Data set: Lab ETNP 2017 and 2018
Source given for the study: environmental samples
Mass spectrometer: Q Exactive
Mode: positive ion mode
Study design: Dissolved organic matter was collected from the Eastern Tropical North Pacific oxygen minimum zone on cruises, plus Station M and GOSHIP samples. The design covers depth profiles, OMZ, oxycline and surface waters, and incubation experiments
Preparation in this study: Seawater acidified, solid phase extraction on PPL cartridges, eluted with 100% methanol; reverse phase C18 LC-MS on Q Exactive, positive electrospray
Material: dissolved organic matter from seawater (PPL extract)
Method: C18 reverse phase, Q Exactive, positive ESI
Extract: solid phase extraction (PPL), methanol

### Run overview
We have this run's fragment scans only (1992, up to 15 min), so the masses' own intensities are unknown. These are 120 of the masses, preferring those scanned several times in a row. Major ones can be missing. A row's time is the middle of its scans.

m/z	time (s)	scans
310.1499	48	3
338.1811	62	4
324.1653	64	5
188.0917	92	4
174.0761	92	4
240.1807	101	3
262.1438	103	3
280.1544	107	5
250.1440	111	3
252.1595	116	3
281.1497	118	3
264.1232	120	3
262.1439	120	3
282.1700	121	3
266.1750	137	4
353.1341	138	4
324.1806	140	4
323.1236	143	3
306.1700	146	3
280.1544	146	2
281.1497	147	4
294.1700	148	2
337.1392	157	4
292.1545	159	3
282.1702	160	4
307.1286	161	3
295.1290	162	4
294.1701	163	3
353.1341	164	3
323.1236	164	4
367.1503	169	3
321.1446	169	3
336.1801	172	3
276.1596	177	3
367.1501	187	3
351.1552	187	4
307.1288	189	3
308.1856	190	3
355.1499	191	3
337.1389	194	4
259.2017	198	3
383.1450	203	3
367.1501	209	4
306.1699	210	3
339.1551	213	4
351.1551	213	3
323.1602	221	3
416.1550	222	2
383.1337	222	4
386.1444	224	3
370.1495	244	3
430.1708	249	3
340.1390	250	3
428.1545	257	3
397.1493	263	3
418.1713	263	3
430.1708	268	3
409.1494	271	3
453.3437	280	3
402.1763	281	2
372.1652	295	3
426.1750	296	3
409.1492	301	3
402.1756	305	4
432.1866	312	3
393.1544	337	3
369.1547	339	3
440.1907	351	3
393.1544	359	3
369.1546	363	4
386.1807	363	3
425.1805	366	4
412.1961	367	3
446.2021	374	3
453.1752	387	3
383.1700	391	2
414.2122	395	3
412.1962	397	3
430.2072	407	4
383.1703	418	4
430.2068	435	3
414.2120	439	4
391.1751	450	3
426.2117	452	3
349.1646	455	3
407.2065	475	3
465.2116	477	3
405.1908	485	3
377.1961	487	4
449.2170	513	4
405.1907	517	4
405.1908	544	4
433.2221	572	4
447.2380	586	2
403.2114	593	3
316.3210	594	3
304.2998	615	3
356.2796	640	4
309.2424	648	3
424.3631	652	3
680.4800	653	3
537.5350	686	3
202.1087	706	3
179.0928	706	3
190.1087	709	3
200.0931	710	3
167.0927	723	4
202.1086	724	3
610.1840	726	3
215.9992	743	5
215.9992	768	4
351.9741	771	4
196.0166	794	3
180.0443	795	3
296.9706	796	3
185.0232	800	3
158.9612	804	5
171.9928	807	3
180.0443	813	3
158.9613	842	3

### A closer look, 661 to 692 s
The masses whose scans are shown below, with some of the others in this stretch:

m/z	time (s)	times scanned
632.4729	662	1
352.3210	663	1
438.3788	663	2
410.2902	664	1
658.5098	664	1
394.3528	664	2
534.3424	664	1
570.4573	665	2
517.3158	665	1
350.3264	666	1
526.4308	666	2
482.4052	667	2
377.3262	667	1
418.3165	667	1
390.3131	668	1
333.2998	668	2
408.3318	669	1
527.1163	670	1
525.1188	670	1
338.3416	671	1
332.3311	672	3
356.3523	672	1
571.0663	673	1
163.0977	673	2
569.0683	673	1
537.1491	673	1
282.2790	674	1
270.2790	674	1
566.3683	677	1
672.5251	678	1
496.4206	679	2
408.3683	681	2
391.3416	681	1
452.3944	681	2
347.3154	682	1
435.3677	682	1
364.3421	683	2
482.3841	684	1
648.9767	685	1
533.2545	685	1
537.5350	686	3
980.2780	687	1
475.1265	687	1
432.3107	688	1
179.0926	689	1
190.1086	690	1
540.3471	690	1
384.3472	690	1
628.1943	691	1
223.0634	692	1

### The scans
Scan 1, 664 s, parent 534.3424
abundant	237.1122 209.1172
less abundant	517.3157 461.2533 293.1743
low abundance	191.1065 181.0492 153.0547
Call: Likely formula C30H44O7 ([M+NH4]+, ion C30H48NO7+).
Peak assignments: 153.0547 C8H9O3+; 181.0492 C9H9O4+; 191.1065 C12H15O2+; 209.1172 C12H17O3+; 237.1122 C13H17O4+; 293.1743 C17H25O4+; 461.2533 C26H37O7+ (loss of C4H11N); 517.3157 C30H45O7+ (loss of NH3)

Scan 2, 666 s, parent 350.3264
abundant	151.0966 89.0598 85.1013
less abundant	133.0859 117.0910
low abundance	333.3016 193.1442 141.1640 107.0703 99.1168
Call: Likely formula C19H40O4 ([M+NH4]+, ion C19H44NO4+).
Peak assignments: 85.1013 C6H13+; 99.1168 C7H15+; 107.0703 C4H11O3+; 117.0910 C6H13O2+; 141.1640 C10H21+; 151.0966 C6H15O4+; 193.1442 C9H21O4+
Possible structures for C19H40O4 [M+NH4]+ (probability): 2-[2-(2-tridecoxyethoxy)ethoxy]ethanol, CCCCCCCCCCCCCOCCOCCOCCO 46%; 2-[2-[2-(11-methyldodecoxy)ethoxy]ethoxy]ethanol, CC(C)CCCCCCCCCCOCCOCCOCCO 5%; CCCCCCCCCCCCOCCCOCCOCCO (in silico) 3%; other 46%

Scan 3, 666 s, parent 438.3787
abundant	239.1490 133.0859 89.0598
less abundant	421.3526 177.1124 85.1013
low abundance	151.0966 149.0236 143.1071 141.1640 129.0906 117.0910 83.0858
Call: Likely formula C23H48O6 ([M+NH4]+, ion C23H52NO6+). Likely class: Organooxygen compounds.
Peak assignments: 83.0858 C6H11+; 85.1013 C6H13+; 117.0910 C6H13O2+; 129.0906 C7H13O2+; 141.1640 C10H21+; 143.1071 C8H15O2+; 151.0966 C6H15O4+; 239.1490 C10H23O6+; 421.3526 C23H49O6+ (loss of NH3)

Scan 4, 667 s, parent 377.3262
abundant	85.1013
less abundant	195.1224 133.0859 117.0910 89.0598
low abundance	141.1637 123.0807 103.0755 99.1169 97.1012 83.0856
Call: Likely formula C21H44O5 ([M+H]+, ion C21H45O5+). Likely class: Organooxygen compounds.
Peak assignments: 83.0856 C6H11+; 85.1013 C6H13+; 97.1012 C7H13+; 99.1169 C7H15+; 103.0755 C5H11O2+; 117.0910 C6H13O2+; 123.0807 C8H11O+; 141.1637 C10H21+; 195.1224 C8H19O5+

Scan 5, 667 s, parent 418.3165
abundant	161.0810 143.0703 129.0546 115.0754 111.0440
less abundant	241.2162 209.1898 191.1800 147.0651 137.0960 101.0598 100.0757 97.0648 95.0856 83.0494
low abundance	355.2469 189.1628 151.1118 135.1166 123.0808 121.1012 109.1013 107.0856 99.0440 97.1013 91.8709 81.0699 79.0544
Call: Likely formula C22H40O6 ([M+NH4]+, ion C22H44NO6+). Likely class: Fatty Acyls.
Peak assignments: 79.0544 C6H7+; 81.0699 C6H9+; 83.0494 C5H7O+; 95.0856 C7H11+; 97.0648 C6H9O+; 97.1013 C7H13+; 99.0440 C5H7O2+; 101.0598 C5H9O2+; 107.0856 C8H11+; 109.1013 C8H13+; 111.0440 C6H7O2+; 115.0754 C6H11O2+; 121.1012 C9H13+; 123.0808 C8H11O+; 129.0546 C6H9O3+; 135.1166 C10H15+; 137.0960 C9H13O+; 143.0703 C7H11O3+; 147.0651 C6H11O4+; 151.1118 C10H15O+; 161.0810 C7H13O4+; 191.1800 C14H23+; 209.1898 C14H25O+; 241.2162 C15H29O2+

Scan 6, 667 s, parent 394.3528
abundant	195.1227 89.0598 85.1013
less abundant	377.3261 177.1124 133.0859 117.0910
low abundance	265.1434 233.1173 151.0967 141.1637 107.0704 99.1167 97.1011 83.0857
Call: Appears at about the same time as scan 4, and together they fit one molecule, C21H44O5, as [M+H]+ there and [M+NH4]+ here. The ion is then C21H48NO5+.
Peak assignments: 83.0857 C6H11+; 85.1013 C6H13+; 97.1011 C7H13+; 99.1167 C7H15+; 107.0704 C4H11O3+; 117.0910 C6H13O2+; 141.1637 C10H21+; 151.0967 C6H15O4+; 195.1227 C8H19O5+; 377.3261 C21H45O5+ (loss of NH3)
Possible structures for C21H44O5 [M+NH4]+ (probability): 2-[2-[2-(2-tridecoxyethoxy)ethoxy]ethoxy]ethanol, CCCCCCCCCCCCCOCCOCCOCCOCCO 27%; CCCCCCCCCCCCOCCCOCCOCCOCCO (in silico) 4%; other 69%

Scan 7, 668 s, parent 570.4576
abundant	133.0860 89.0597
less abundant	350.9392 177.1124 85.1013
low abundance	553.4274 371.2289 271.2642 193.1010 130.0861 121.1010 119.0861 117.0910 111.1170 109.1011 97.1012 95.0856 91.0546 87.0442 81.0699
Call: Likely formula C29H60O9 ([M+NH4]+, ion C29H64NO9+). Likely class: Organooxygen compounds.
Peak assignments: 81.0699 C6H9+; 85.1013 C6H13+; 87.0442 C4H7O2+; 89.0597 C4H9O2+; 91.0546 C7H7+; 95.0856 C7H11+; 97.1012 C7H13+; 109.1011 C8H13+; 111.1170 C8H15+; 117.0910 C6H13O2+; 119.0861 C9H11+; 121.1010 C9H13+; 133.0860 C6H13O3+; 177.1124 C8H17O4+; 193.1010 C15H13+; 271.2642 C17H35O2+; 371.2289 C16H35O9+

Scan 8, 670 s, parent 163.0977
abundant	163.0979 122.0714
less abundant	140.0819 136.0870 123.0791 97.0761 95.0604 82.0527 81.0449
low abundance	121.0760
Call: Ion formula C8H11N4+; adduct and structure open.
Peak assignments: 81.0449 C4H5N2+ (loss of C4H6N2); 95.0604 C5H7N2+ (loss of C3H4N2); 97.0761 C5H9N2+ (loss of C3H2N2); 121.0760 C7H9N2+ (loss of CH2N2); 122.0714 C6H8N3+ (loss of C2H3N); 123.0791 C6H9N3+•; 136.0870 C7H10N3+ (loss of HCN); 163.0979 precursor

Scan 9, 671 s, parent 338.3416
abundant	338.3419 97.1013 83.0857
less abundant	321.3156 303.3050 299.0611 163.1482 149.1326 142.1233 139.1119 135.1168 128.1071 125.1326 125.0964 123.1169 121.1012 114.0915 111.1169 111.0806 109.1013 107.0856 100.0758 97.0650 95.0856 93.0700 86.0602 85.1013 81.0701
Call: Ion formula C22H44NO+; adduct and structure open. Likely class: Fatty Acyls.
Peak assignments: 81.0701 C6H9+; 83.0857 C6H11+; 85.1013 C6H13+; 86.0602 C4H8NO+; 93.0700 C7H9+; 95.0856 C7H11+; 97.0650 C6H9O+; 97.1013 C7H13+; 100.0758 C5H10NO+; 107.0856 C8H11+; 109.1013 C8H13+; 111.0806 C7H11O+; 111.1169 C8H15+; 114.0915 C6H12NO+; 121.1012 C9H13+; 123.1169 C9H15+; 125.0964 C8H13O+; 125.1326 C9H17+; 128.1071 C7H14NO+; 135.1168 C10H15+; 139.1119 C9H15O+; 142.1233 C8H16NO+; 149.1326 C11H17+; 163.1482 C12H19+; 303.3050 C22H39+ (loss of H2O + NH3); 321.3156 C22H41O+ (loss of NH3); 338.3419 precursor

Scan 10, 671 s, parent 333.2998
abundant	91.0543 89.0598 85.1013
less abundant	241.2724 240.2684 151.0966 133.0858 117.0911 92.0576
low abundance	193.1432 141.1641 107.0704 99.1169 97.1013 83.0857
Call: Comes out with scan 2, and together they fit one molecule, C19H40O4, as [M+NH4]+ there and [M+H]+ here. Tentatively 2-[2-(2-tridecoxyethoxy)ethoxy]ethanol, CCCCCCCCCCCCCOCCOCCOCCO or a related isomer (C19H40O4, [M+H]+).
Peak assignments: 83.0857 C6H11+; 85.1013 C6H13+; 91.0543 C7H7+; 97.1013 C7H13+; 99.1169 C7H15+; 107.0704 C4H11O3+; 117.0911 C6H13O2+; 141.1641 C10H21+; 151.0966 C6H15O4+; 193.1432 C9H21O4+

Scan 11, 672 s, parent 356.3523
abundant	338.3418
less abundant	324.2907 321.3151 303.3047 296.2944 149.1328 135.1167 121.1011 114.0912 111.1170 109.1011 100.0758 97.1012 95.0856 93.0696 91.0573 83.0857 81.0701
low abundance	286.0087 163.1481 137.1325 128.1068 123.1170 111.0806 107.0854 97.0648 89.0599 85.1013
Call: Ion formula C22H46NO2+; adduct and structure open. Likely class: Fatty Acyls.
Peak assignments: 81.0701 C6H9+; 83.0857 C6H11+; 85.1013 C6H13+; 93.0696 C7H9+; 95.0856 C7H11+; 97.0648 C6H9O+; 97.1012 C7H13+; 100.0758 C5H10NO+; 107.0854 C8H11+; 109.1011 C8H13+; 111.0806 C7H11O+; 111.1170 C8H15+; 114.0912 C6H12NO+; 121.1011 C9H13+; 123.1170 C9H15+; 128.1068 C7H14NO+; 135.1167 C10H15+; 137.1325 C10H17+; 149.1328 C11H17+; 163.1481 C12H19+; 296.2944 C19H38NO+ (loss of C3H8O); 303.3047 C22H39+ (loss of 2 H2O + NH3); 321.3151 C22H41O+ (loss of H2O + NH3); 338.3418 C22H44NO+ (loss of H2O)

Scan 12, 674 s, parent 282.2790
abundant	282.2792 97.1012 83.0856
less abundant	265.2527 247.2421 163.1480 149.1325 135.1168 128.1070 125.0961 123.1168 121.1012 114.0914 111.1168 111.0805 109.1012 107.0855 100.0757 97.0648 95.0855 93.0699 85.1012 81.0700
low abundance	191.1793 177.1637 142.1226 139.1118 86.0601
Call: Ion formula C18H36NO+; adduct and structure open.
Peak assignments: 81.0700 C6H9+; 83.0856 C6H11+; 85.1012 C6H13+; 86.0601 C4H8NO+; 93.0699 C7H9+; 95.0855 C7H11+; 97.0648 C6H9O+; 97.1012 C7H13+; 100.0757 C5H10NO+; 107.0855 C8H11+; 109.1012 C8H13+; 111.0805 C7H11O+; 111.1168 C8H15+; 114.0914 C6H12NO+; 121.1012 C9H13+; 123.1168 C9H15+; 125.0961 C8H13O+; 128.1070 C7H14NO+; 135.1168 C10H15+; 139.1118 C9H15O+; 142.1226 C8H16NO+; 149.1325 C11H17+; 247.2421 C18H31+ (loss of H2O + NH3); 265.2527 C18H33O+ (loss of NH3); 282.2792 precursor

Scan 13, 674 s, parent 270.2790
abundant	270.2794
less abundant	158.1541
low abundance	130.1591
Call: Ion formula C17H36NO+; adduct and structure open.
Peak assignments: 130.1591 C8H20N+; 158.1541 C9H20NO+; 270.2794 precursor
Possible structures for C17H35NO [M+H]+ (probability): N-octylnonanamide, CCCCCCCCNC(=O)CCCCCCCC 21%; other 79%

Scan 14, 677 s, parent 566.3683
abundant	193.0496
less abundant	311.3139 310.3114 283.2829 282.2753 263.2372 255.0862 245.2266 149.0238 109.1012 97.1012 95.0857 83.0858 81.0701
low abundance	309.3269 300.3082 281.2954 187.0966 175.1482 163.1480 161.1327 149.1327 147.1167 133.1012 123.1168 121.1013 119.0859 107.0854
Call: Likely formula C31H48O8 ([M+NH4]+, ion C31H52NO8+).
Peak assignments: 81.0701 C6H9+; 83.0858 C6H11+; 95.0857 C7H11+; 97.1012 C7H13+; 107.0854 C8H11+; 109.1012 C8H13+; 119.0859 C9H11+; 121.1013 C9H13+; 123.1168 C9H15+; 133.1012 C10H13+; 147.1167 C11H15+; 149.0238 C8H5O3+; 149.1327 C11H17+; 161.1327 C12H17+; 163.1480 C12H19+; 175.1482 C13H19+; 187.0966 C9H15O4+; 193.0496 C10H9O4+; 245.2266 C18H29+; 255.0862 C12H15O6+; 263.2372 C18H31O+; 310.3114 C20H40NO+

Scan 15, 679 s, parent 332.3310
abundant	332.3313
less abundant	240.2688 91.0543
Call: [M]+ of C23H42N: Benzyl-dimethyl-tetradecylammonium, CCCCCCCCCCCCCC[N+](C)(C)Cc1ccccc1, or an isomer much like it. Likely class: Benzene and substituted derivatives.
Peak assignments: 91.0543 C7H7+; 240.2688 C16H34N+ (loss of C7H8); 332.3313 precursor

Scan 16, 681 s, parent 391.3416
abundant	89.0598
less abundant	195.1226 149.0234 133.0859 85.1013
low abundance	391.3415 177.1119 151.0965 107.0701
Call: Ion formula C22H47O5+; adduct and structure open. Likely class: Organooxygen compounds.
Peak assignments: 85.1013 C6H13+; 107.0701 C4H11O3+; 151.0965 C6H15O4+; 195.1226 C8H19O5+; 391.3415 precursor

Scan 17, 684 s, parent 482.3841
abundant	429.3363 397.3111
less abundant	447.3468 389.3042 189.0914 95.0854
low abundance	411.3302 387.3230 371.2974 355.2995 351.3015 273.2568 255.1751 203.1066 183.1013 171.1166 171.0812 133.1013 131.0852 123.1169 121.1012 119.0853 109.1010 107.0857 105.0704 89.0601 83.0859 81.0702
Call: Likely formula C28H48O5 ([M+NH4]+, ion C28H52NO5+).
Peak assignments: 81.0702 C6H9+; 83.0859 C6H11+; 95.0854 C7H11+; 105.0704 C8H9+; 107.0857 C8H11+; 109.1010 C8H13+; 119.0853 C9H11+; 121.1012 C9H13+; 123.1169 C9H15+; 131.0852 C10H11+; 133.1013 C10H13+; 171.0812 C12H11O+; 171.1166 C13H15+; 183.1013 C10H15O3+; 189.0914 C12H13O2+; 203.1066 C13H15O2+; 255.1751 C18H23O+; 355.2995 C25H39O+; 389.3042 C25H41O3+; 397.3111 C27H41O2+; 429.3363 C28H45O3+ (loss of 2 H2O + NH3); 447.3468 C28H47O4+ (loss of H2O + NH3)

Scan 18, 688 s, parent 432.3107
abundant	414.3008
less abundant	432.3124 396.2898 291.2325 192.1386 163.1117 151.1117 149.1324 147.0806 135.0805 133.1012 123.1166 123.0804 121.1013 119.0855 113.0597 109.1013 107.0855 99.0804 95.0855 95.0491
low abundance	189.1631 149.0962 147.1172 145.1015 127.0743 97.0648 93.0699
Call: Ion formula C26H42NO4+; adduct and structure open.
Peak assignments: 93.0699 C7H9+; 95.0491 C6H7O+; 95.0855 C7H11+; 97.0648 C6H9O+; 99.0804 C6H11O+; 107.0855 C8H11+; 109.1013 C8H13+; 113.0597 C6H9O2+; 119.0855 C9H11+; 121.1013 C9H13+; 123.0804 C8H11O+; 123.1166 C9H15+; 133.1012 C10H13+; 135.0805 C9H11O+; 145.1015 C11H13+; 147.0806 C10H11O+; 147.1172 C11H15+; 149.0962 C10H13O+; 149.1324 C11H17+; 151.1117 C10H15O+; 163.1117 C11H15O+; 189.1631 C14H21+; 192.1386 C12H18NO+; 291.2325 C19H31O2+; 396.2898 C26H38NO2+ (loss of 2 H2O); 414.3008 C26H40NO3+ (loss of H2O); 432.3124 precursor

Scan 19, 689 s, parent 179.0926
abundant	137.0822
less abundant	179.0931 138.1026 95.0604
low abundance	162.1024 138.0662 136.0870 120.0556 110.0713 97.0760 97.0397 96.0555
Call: Ion formula C8H11N4O+; adduct and structure open.
Peak assignments: 95.0604 C5H7N2+ (loss of C3H4N2O); 96.0555 C4H6N3+ (loss of C4H5NO); 97.0397 C4H5N2O+ (loss of C4H6N2); 97.0760 C5H9N2+ (loss of C3H2N2O); 110.0713 C5H8N3+ (loss of C3H3NO); 120.0556 C6H6N3+ (loss of C2H5NO); 136.0870 C7H10N3+ (loss of HNCO); 137.0822 C6H9N4+ (loss of C2H2O); 138.0662 C6H8N3O+ (loss of C2H3N); 179.0931 precursor

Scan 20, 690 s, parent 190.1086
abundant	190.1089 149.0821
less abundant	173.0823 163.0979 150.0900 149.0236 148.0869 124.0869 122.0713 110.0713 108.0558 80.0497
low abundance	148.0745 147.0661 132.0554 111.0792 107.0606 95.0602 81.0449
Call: Ion formula C9H12N5+; adduct and structure open.
Peak assignments: 80.0497 C5H6N+; 81.0449 C4H5N2+; 95.0602 C5H7N2+ (loss of C4H5N3); 107.0606 C6H7N2+ (loss of C3H5N3); 108.0558 C5H6N3+ (loss of C4H6N2); 110.0713 C5H8N3+ (loss of C4H4N2); 122.0713 C6H8N3+ (loss of C3H4N2); 124.0869 C6H10N3+ (loss of C3H2N2); 132.0554 C7H6N3+ (loss of C2H6N2); 147.0661 C7H7N4+ (loss of C2H5N); 148.0869 C8H10N3+ (loss of CH2N2); 149.0821 C7H9N4+ (loss of C2H3N); 150.0900 C7H10N4+•; 163.0979 C8H11N4+ (loss of HCN); 173.0823 C9H9N4+ (loss of NH3); 190.1089 precursor

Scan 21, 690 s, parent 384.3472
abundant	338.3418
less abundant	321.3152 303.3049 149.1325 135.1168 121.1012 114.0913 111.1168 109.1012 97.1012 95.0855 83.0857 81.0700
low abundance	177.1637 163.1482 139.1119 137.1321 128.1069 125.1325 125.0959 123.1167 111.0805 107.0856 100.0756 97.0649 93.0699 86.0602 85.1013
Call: Likely formula C23H45NO3 ([M+H]+, ion C23H46NO3+).
Peak assignments: 81.0700 C6H9+; 83.0857 C6H11+; 85.1013 C6H13+; 86.0602 C4H8NO+; 93.0699 C7H9+; 95.0855 C7H11+; 97.0649 C6H9O+; 97.1012 C7H13+; 100.0756 C5H10NO+; 107.0856 C8H11+; 109.1012 C8H13+; 111.0805 C7H11O+; 111.1168 C8H15+; 114.0913 C6H12NO+; 121.1012 C9H13+; 123.1167 C9H15+; 125.0959 C8H13O+; 125.1325 C9H17+; 128.1069 C7H14NO+; 135.1168 C10H15+; 137.1321 C10H17+; 139.1119 C9H15O+; 149.1325 C11H17+; 163.1482 C12H19+; 177.1637 C13H21+; 303.3049 C22H39+; 321.3152 C22H41O+ (loss of CH5NO2); 338.3418 C22H44NO+ (loss of CH2O2)
Possible structures for C23H45NO3 [M+H]+ (probability): 23-amino-23-oxotricosanoic acid, NC(=O)CCCCCCCCCCCCCCCCCCCCCC(=O)O 14%; other 86%

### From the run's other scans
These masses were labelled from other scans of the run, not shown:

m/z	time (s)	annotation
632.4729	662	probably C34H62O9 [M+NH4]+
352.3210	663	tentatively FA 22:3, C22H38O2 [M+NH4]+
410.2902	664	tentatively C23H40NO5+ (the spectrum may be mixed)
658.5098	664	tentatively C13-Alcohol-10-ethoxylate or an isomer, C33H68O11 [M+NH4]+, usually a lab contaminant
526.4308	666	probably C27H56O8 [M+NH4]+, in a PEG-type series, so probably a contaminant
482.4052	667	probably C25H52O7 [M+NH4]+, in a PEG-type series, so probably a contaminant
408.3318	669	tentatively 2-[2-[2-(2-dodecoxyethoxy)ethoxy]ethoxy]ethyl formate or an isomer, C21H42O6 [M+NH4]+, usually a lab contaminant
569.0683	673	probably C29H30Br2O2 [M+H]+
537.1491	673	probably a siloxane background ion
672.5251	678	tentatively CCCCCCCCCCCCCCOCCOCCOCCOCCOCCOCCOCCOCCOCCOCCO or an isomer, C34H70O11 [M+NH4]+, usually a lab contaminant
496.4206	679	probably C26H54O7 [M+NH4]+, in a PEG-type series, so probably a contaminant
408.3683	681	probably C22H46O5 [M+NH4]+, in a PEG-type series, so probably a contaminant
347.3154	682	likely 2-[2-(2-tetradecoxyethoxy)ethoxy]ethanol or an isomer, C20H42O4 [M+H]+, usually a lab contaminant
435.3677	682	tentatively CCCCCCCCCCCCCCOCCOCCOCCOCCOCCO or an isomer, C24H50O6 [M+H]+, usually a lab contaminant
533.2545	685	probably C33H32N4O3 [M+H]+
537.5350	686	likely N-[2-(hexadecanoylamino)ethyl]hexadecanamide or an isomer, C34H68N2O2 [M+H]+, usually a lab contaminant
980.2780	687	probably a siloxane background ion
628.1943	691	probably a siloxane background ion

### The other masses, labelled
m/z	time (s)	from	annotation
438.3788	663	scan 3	probably C23H48O6 [M+NH4]+, in a PEG-type series, so probably a contaminant
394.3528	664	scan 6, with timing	probably [M+NH4]+ of the molecule that gives 377.3262 (C21H44O5)
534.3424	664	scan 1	probably C30H44O7 [M+NH4]+
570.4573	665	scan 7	probably C29H60O9 [M+NH4]+, in a PEG-type series, so probably a contaminant
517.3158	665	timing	probably [M+H]+ of the molecule that gives 534.3424 (C30H44O7)
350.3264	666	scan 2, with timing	probably [M+NH4]+ of the molecule that gives 333.2998 (tentatively 2-[2-(2-tridecoxyethoxy)ethoxy]ethanol or an isomer), usually a lab contaminant
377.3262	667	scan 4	probably C21H44O5 [M+H]+
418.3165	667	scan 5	probably C22H40O6 [M+NH4]+
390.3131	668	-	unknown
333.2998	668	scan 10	tentatively 2-[2-(2-tridecoxyethoxy)ethoxy]ethanol or an isomer, C19H40O4 [M+H]+, usually a lab contaminant
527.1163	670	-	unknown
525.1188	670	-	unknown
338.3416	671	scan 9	C22H44NO+
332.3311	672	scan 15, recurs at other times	Benzyl-dimethyl-tetradecylammonium or an isomer, C23H42N [M]+, usually a lab contaminant (perhaps background, or a peak's tail)
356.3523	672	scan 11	C22H46NO2+
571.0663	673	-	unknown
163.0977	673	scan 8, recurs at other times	C8H11N4+ (perhaps background, or a peak's tail)
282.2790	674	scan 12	C18H36NO+
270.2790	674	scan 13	C17H36NO+
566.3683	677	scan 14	probably C31H48O8 [M+NH4]+
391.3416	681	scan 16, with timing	probably [M+H]+ of the molecule that gives 408.3683 (C22H46O5), in a PEG-type series, so probably a contaminant
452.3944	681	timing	probably [M+NH4]+ of the molecule that gives 435.3677 (tentatively CCCCCCCCCCCCCCOCCOCCOCCOCCOCCO or an isomer), usually a lab contaminant
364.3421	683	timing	probably [M+NH4]+ of the molecule that gives 347.3154 (likely 2-[2-(2-tetradecoxyethoxy)ethoxy]ethanol or an isomer), usually a lab contaminant
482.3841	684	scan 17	probably C28H48O5 [M+NH4]+
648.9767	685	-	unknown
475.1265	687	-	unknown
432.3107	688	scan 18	C26H42NO4+
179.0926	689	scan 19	C8H11N4O+
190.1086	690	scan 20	C9H12N5+
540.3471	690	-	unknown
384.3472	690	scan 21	probably C23H45NO3 [M+H]+
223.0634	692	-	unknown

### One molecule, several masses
- At 664 s, 2 masses probably come from one molecule, C30H44O7: 534.3424 [M+NH4]+ and 517.3158 [M+H]+.
- At 667 s, 2 masses probably come from one molecule, C21H44O5: 377.3262 [M+H]+ and 394.3528 [M+NH4]+.
- At 668 s, 2 masses probably come from one molecule, tentatively 2-[2-(2-tridecoxyethoxy)ethoxy]ethanol or an isomer (C19H40O4), usually a lab contaminant: 333.2998 [M+H]+ and 350.3264 [M+NH4]+.
- At 681 s, 2 masses probably come from one molecule, C22H46O5, in a PEG-type series, so probably a contaminant: 408.3683 [M+NH4]+ and 391.3416 [M+H]+.
- At 682 s, 2 masses probably come from one molecule, likely 2-[2-(2-tetradecoxyethoxy)ethoxy]ethanol or an isomer (C20H42O4), usually a lab contaminant: 347.3154 [M+H]+ and 364.3421 [M+NH4]+.
- At 682 s, 2 masses probably come from one molecule, tentatively CCCCCCCCCCCCCCOCCOCCOCCOCCOCCO or an isomer (C24H50O6), usually a lab contaminant: 435.3677 [M+H]+ and 452.3944 [M+NH4]+.